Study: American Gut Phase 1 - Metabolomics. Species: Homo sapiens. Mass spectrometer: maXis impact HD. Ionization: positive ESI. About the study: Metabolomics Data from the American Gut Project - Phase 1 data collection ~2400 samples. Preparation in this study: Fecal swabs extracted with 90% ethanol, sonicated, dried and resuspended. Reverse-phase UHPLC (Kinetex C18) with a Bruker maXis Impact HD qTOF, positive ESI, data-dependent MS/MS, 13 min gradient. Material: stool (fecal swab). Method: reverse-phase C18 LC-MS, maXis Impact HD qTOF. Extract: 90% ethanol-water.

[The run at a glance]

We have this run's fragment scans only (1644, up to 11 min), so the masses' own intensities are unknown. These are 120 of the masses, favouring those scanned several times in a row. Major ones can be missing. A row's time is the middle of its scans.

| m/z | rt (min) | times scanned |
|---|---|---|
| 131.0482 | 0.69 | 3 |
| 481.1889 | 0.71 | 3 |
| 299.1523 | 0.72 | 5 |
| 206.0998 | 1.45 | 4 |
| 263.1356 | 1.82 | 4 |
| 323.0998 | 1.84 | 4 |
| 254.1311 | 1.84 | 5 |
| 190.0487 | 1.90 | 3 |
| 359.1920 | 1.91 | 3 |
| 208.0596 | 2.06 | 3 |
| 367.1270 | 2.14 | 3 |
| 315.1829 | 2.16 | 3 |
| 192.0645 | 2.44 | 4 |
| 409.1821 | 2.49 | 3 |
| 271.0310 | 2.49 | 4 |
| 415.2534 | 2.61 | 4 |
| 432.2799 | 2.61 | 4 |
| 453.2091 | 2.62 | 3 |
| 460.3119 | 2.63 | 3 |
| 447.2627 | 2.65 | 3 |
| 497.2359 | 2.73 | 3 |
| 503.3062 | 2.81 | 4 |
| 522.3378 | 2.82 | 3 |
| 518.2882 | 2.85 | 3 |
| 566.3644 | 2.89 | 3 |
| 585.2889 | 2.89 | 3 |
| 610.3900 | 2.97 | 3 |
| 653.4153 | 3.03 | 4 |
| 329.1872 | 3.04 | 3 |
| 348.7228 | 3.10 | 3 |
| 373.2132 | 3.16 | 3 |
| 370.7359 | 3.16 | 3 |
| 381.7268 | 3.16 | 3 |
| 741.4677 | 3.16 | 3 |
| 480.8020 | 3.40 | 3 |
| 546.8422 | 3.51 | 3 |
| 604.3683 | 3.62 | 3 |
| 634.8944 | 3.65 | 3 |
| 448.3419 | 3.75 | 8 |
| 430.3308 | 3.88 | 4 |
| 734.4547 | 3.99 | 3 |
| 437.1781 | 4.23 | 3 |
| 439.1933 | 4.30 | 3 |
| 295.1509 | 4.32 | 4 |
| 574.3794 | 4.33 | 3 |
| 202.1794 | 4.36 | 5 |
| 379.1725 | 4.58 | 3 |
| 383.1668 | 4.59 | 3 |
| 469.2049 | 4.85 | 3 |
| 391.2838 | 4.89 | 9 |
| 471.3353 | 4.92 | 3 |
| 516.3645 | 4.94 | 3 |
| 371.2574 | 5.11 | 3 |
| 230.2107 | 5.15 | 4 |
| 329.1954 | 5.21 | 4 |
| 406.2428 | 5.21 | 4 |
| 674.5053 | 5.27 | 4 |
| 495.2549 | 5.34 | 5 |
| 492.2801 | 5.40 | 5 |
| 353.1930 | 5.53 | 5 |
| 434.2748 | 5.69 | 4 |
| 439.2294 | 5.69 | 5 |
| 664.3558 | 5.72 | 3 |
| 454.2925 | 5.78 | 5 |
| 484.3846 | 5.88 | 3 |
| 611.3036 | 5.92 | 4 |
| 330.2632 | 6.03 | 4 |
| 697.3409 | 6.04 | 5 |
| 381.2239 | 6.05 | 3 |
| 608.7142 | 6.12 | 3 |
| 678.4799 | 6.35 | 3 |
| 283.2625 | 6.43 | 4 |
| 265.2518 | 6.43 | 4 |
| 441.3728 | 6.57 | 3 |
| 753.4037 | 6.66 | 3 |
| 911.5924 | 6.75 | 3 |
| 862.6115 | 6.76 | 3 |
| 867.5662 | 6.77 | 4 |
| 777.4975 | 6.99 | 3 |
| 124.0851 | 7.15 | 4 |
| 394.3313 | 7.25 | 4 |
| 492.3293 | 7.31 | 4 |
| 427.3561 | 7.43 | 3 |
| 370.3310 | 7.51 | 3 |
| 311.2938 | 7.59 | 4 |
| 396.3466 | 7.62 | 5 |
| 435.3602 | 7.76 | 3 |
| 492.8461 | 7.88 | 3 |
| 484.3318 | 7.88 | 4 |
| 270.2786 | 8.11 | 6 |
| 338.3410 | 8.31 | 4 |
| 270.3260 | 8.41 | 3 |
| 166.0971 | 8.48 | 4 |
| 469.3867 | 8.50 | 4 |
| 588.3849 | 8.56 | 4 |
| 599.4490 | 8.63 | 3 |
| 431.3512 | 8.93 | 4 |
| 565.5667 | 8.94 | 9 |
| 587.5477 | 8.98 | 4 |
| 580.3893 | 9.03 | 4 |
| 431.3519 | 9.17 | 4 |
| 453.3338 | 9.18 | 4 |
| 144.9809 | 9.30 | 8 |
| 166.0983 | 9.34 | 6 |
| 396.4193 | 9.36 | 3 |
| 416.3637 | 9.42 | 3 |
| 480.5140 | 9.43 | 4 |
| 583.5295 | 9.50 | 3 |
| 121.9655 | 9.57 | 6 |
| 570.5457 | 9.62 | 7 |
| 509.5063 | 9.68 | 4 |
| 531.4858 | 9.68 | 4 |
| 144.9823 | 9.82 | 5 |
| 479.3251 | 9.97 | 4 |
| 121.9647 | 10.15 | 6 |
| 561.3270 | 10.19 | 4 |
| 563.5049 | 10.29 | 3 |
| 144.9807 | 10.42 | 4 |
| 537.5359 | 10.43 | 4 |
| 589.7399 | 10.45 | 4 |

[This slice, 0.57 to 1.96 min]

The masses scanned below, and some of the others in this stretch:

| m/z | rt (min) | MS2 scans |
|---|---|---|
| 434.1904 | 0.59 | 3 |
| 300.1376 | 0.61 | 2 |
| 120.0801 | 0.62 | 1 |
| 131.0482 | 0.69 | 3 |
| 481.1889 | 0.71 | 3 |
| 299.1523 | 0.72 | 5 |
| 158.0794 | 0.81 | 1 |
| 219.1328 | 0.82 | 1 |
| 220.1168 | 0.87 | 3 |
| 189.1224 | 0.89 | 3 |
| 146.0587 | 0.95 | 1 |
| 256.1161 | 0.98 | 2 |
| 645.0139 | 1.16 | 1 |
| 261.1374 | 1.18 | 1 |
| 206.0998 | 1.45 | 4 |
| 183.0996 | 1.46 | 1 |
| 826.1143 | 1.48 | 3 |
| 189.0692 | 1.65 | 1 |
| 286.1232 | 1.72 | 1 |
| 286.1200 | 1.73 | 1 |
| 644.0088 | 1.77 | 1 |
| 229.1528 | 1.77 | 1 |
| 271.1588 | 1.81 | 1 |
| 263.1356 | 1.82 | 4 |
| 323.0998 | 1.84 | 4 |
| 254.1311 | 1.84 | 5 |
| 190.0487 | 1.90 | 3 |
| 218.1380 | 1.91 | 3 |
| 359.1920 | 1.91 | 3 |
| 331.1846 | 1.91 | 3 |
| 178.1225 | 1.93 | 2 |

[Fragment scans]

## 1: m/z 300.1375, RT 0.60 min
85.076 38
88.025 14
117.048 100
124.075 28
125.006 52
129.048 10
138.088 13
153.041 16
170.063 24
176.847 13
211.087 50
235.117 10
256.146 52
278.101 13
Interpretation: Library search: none. Tentative formulas, best first: C13H22N3O3S+, score 0.23. Mass differences fit CO2 to 256.146. Small ions: 124.075 C7H10NO+, 85.076 C4H9N2+.

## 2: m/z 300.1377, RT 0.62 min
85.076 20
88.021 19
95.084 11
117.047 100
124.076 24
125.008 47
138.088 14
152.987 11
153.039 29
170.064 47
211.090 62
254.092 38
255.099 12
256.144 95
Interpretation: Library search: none. No confident formula. Small ions: 124.076 C7H10NO+, 85.076 C4H9N2+.

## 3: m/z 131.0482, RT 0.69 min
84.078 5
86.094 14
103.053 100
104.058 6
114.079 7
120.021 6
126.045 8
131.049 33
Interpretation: Composition C9H7O+; not identified further. This scan alone may not settle the call.
Assigned peaks:
103.053 = C8H7+
131.049 = precursor

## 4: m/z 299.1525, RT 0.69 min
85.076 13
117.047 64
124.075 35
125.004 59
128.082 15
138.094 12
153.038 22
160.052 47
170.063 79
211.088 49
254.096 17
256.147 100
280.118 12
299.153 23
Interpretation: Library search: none. Tentative formulas, best first: C13H23N4O2S+, score 0.17. Mass differences fit HNCO to 256.147. Small ions: 85.076 C4H9N2+.

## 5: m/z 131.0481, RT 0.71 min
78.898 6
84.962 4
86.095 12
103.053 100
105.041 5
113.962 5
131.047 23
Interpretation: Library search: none. No confident formula. Mass differences fit CO to 103.053. Small ions: 103.053 C8H7+.

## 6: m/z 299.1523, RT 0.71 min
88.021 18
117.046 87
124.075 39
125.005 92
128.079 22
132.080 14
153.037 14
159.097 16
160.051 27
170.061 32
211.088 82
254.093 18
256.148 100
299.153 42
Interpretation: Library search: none. No confident formula. Mass differences fit C2H7N to 254.093. Small ions: 132.080 C9H10N+.

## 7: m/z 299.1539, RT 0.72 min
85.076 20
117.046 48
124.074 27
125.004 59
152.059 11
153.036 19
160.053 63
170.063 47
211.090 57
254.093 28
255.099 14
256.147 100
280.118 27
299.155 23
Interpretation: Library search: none. No confident formula. Mass differences fit HNCO to 256.147. Small ions: 85.076 C4H9N2+.

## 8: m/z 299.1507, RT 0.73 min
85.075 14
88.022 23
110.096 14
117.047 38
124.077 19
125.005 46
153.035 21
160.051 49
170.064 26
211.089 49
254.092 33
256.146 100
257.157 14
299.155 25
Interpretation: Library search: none. No confident formula. Mass differences fit HNCO to 256.146, C2H7N to 254.092. Small ions: 110.096 C7H12N+.

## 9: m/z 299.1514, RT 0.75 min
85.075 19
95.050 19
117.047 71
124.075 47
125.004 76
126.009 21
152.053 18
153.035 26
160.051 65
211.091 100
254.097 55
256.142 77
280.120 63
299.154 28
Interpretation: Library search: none. No confident formula. Small ions: 95.050 C6H7O+, 85.075 C4H9N2+.

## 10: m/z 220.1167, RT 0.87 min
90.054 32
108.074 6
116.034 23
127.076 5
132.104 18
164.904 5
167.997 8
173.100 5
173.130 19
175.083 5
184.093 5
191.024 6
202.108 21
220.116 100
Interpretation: Likely formula C9H17NO5 ([M+H]+, ion C9H18NO5+).

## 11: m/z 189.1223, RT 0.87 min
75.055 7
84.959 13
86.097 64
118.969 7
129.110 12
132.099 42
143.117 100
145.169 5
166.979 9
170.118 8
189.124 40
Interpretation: [M+H]+ of C8H16N2O3; probably Gly-Leu, CC(C)CC(NC(=O)CN)C(=O)O or a near isomer. Likely class: Carboxylic acids and derivatives. This scan alone may not settle the call.
Assigned peaks:
75.055 = C2H7N2O+
86.097 = C5H12N+
143.117 = C7H15N2O+
189.124 = precursor

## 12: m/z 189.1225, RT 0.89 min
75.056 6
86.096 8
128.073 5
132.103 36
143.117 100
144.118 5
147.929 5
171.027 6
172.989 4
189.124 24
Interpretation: Likely formula C8H16N2O3 ([M+H]+, ion C8H17N2O3+). Likely class: Carboxylic acids and derivatives. This scan alone may not settle the call.
Assigned peaks:
75.056 = C2H7N2O+
86.096 = C5H12N+
143.117 = C7H15N2O+
189.124 = precursor

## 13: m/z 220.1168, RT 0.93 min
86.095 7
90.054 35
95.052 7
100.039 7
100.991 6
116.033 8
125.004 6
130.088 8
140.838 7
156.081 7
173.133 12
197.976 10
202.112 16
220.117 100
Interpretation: Likely formula C9H17NO5 ([M+H]+, ion C9H18NO5+).

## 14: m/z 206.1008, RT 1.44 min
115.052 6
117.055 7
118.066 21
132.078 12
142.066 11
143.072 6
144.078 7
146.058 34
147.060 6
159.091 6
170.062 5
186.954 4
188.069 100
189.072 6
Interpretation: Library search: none. No confident formula. Small ions: 117.055 C5H9O3+.

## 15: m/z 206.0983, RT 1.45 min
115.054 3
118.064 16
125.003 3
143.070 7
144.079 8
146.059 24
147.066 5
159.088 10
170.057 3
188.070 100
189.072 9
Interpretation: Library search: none. No confident formula. Small ions: 144.079 C10H10N+, 118.064 C8H8N+.

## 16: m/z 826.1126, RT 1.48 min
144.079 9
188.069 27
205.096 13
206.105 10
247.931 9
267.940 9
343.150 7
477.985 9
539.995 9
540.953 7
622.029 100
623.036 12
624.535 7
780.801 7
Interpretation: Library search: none. No confident formula. Mass differences fit C8H13NO5 to 623.036. Small ions: 144.079 C10H10N+.

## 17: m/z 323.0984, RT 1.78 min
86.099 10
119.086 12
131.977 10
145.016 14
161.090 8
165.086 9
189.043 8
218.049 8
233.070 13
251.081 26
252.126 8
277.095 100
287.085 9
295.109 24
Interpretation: Tentatively CC(C)(C)c1onc(OCP(=O)(O)O)c1CC(N)C(=O)O (C11H19N2O7P, [M+H]+). This scan alone may not settle the call.
Ranked candidates for C11H19N2O7P [M+H]+:
CC(C)(C)c1onc(OCP(=O)(O)O)c1CC(N)C(=O)O: 56%
none of these: 44%
Assigned peaks:
161.090 = C6H13N2O3+
165.086 = C5H13N2O4+
277.095 = C10H18N2O5P+

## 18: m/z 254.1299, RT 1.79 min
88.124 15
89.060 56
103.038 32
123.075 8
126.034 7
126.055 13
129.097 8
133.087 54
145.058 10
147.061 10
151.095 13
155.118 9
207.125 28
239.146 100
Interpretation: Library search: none. No confident formula.

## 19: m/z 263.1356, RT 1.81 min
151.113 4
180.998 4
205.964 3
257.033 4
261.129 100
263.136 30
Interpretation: Ion formula probably C12H20N2NaO3+. This ion alone may not settle the call.

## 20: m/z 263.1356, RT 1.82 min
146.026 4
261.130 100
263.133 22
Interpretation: Ion formula probably C12H20N2NaO3+. This ion alone may not settle the call.

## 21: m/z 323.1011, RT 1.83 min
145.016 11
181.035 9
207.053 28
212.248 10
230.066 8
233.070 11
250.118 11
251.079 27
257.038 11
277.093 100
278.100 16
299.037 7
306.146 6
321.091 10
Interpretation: Ion formula probably C18H15N2O4+. This scan alone may not settle the call.

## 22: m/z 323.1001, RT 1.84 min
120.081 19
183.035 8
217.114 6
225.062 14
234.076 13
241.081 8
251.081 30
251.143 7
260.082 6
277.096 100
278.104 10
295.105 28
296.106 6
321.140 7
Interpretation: Ion formula probably C18H15N2O4+. This scan alone may not settle the call.
Assigned peaks:
120.081 = C8H10N+
234.076 = C12H12NO4+
251.081 = C15H11N2O2+
277.096 = C17H13N2O2+
295.105 = C17H15N2O3+

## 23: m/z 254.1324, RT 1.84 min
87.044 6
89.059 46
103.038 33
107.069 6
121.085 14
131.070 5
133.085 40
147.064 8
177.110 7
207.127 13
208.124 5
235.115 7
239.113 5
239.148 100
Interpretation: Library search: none. No confident formula. Small ions: 121.085 C5H13O3+, 107.069 C4H11O3+, 103.038 C4H7O3+, 89.059 C4H9O2+.

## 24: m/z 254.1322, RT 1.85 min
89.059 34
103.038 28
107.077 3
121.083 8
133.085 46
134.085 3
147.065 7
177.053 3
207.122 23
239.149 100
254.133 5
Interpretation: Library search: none. No confident formula. Small ions: 103.038 C4H7O3+.

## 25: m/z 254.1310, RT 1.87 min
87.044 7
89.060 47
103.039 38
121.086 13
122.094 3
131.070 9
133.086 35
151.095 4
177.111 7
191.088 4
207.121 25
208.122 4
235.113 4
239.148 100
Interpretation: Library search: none. No confident formula.

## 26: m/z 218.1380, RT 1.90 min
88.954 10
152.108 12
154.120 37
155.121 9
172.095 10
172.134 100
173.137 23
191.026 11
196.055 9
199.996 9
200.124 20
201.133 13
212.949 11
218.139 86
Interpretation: Ion formula probably C10H20NO4+.

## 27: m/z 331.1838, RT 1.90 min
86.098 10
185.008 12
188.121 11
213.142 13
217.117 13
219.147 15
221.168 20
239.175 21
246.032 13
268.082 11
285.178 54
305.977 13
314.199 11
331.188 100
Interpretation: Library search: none. No confident formula. Mass differences fit CH2O2 to 285.178.

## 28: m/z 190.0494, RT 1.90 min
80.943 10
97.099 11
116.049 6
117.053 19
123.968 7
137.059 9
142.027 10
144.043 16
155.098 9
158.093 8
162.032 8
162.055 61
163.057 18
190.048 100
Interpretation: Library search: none. No confident formula. Mass differences fit CO to 162.055, CH2O2 to 144.043. Small ions: 116.049 C8H6N+.

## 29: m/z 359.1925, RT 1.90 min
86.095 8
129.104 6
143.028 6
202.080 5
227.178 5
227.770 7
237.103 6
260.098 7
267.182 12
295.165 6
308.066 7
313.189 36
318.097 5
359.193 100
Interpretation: Ion formula probably C18H28N2NaO4+.

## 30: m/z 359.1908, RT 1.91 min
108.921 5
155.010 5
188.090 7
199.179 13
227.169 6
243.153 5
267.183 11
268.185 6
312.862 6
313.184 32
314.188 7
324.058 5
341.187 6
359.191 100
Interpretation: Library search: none. No confident formula. Mass differences fit CH2O2 to 313.184.

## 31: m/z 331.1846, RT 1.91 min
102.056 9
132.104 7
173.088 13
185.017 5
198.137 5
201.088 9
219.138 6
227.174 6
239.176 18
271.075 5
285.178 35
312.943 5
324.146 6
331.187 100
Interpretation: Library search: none. No confident formula. Mass differences fit CH2O2 to 285.178.

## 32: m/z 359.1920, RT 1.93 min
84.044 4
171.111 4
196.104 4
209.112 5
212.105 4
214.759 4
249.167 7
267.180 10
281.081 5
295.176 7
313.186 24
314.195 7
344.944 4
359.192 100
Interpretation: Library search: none. Tentative formulas, best first: C15H27N4O6+, score 0.33. Mass differences fit CH2O2 to 313.186, CH2O2 + H2O to 295.176. Small ions: 84.044 C4H6NO+.

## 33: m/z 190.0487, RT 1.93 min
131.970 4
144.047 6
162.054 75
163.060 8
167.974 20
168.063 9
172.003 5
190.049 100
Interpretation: Tentatively Kynurenic acid, O=C(O)c1cc(=O)c2ccccc2[nH]1 (C10H7NO3, [M+H]+). This scan alone may not settle the call.
Ranked candidates for C10H7NO3 [M+H]+:
Kynurenic acid, O=C(O)c1cc(=O)c2ccccc2[nH]1: 53%
8-hydroxy-2-quinolinecarboxylic acid, O=C(O)c1ccc2cccc(O)c2n1: 10%
none of these: 37%
Assigned peaks:
162.054 = C9H8NO2+
190.049 = precursor

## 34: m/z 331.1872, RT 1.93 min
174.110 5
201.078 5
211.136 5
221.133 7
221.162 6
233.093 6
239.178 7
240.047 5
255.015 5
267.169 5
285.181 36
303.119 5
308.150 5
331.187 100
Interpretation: Ion formula probably C18H28NaO4+.

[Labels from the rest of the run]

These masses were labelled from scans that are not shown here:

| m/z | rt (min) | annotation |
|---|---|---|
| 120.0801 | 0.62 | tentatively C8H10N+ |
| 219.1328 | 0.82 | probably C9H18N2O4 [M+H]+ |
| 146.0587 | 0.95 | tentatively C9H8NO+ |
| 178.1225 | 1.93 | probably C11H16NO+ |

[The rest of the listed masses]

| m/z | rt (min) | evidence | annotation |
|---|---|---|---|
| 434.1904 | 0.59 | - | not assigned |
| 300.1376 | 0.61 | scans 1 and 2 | not assigned |
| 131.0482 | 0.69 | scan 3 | probably C9H7O+ |
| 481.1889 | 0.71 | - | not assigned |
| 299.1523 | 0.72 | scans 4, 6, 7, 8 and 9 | not assigned |
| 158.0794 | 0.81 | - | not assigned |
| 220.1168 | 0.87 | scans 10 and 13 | probably C9H17NO5 [M+H]+ |
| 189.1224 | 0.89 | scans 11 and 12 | likely Gly-Leu or an isomer, C8H16N2O3 [M+H]+ |
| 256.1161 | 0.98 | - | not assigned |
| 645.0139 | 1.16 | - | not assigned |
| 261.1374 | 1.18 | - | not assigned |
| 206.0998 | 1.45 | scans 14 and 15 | not assigned |
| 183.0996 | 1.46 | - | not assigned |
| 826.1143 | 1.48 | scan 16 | not assigned |
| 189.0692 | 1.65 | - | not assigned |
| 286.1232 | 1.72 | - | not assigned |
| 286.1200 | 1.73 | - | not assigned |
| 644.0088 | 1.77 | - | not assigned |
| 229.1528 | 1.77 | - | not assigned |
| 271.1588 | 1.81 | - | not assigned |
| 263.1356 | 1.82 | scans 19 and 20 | tentatively C12H20N2NaO3+ |
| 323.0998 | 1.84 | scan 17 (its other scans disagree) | tentatively CC(C)(C)c1onc(OCP(=O)(O)O)c1CC(N)C(=O)O, C11H19N2O7P [M+H]+ |
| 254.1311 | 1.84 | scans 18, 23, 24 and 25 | not assigned |
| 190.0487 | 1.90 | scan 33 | tentatively Kynurenic acid, C10H7NO3 [M+H]+ |
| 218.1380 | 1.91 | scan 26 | tentatively C10H20NO4+ |
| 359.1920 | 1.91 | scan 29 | tentatively C18H28N2NaO4+ |
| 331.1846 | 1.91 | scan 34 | tentatively C18H28NaO4+ |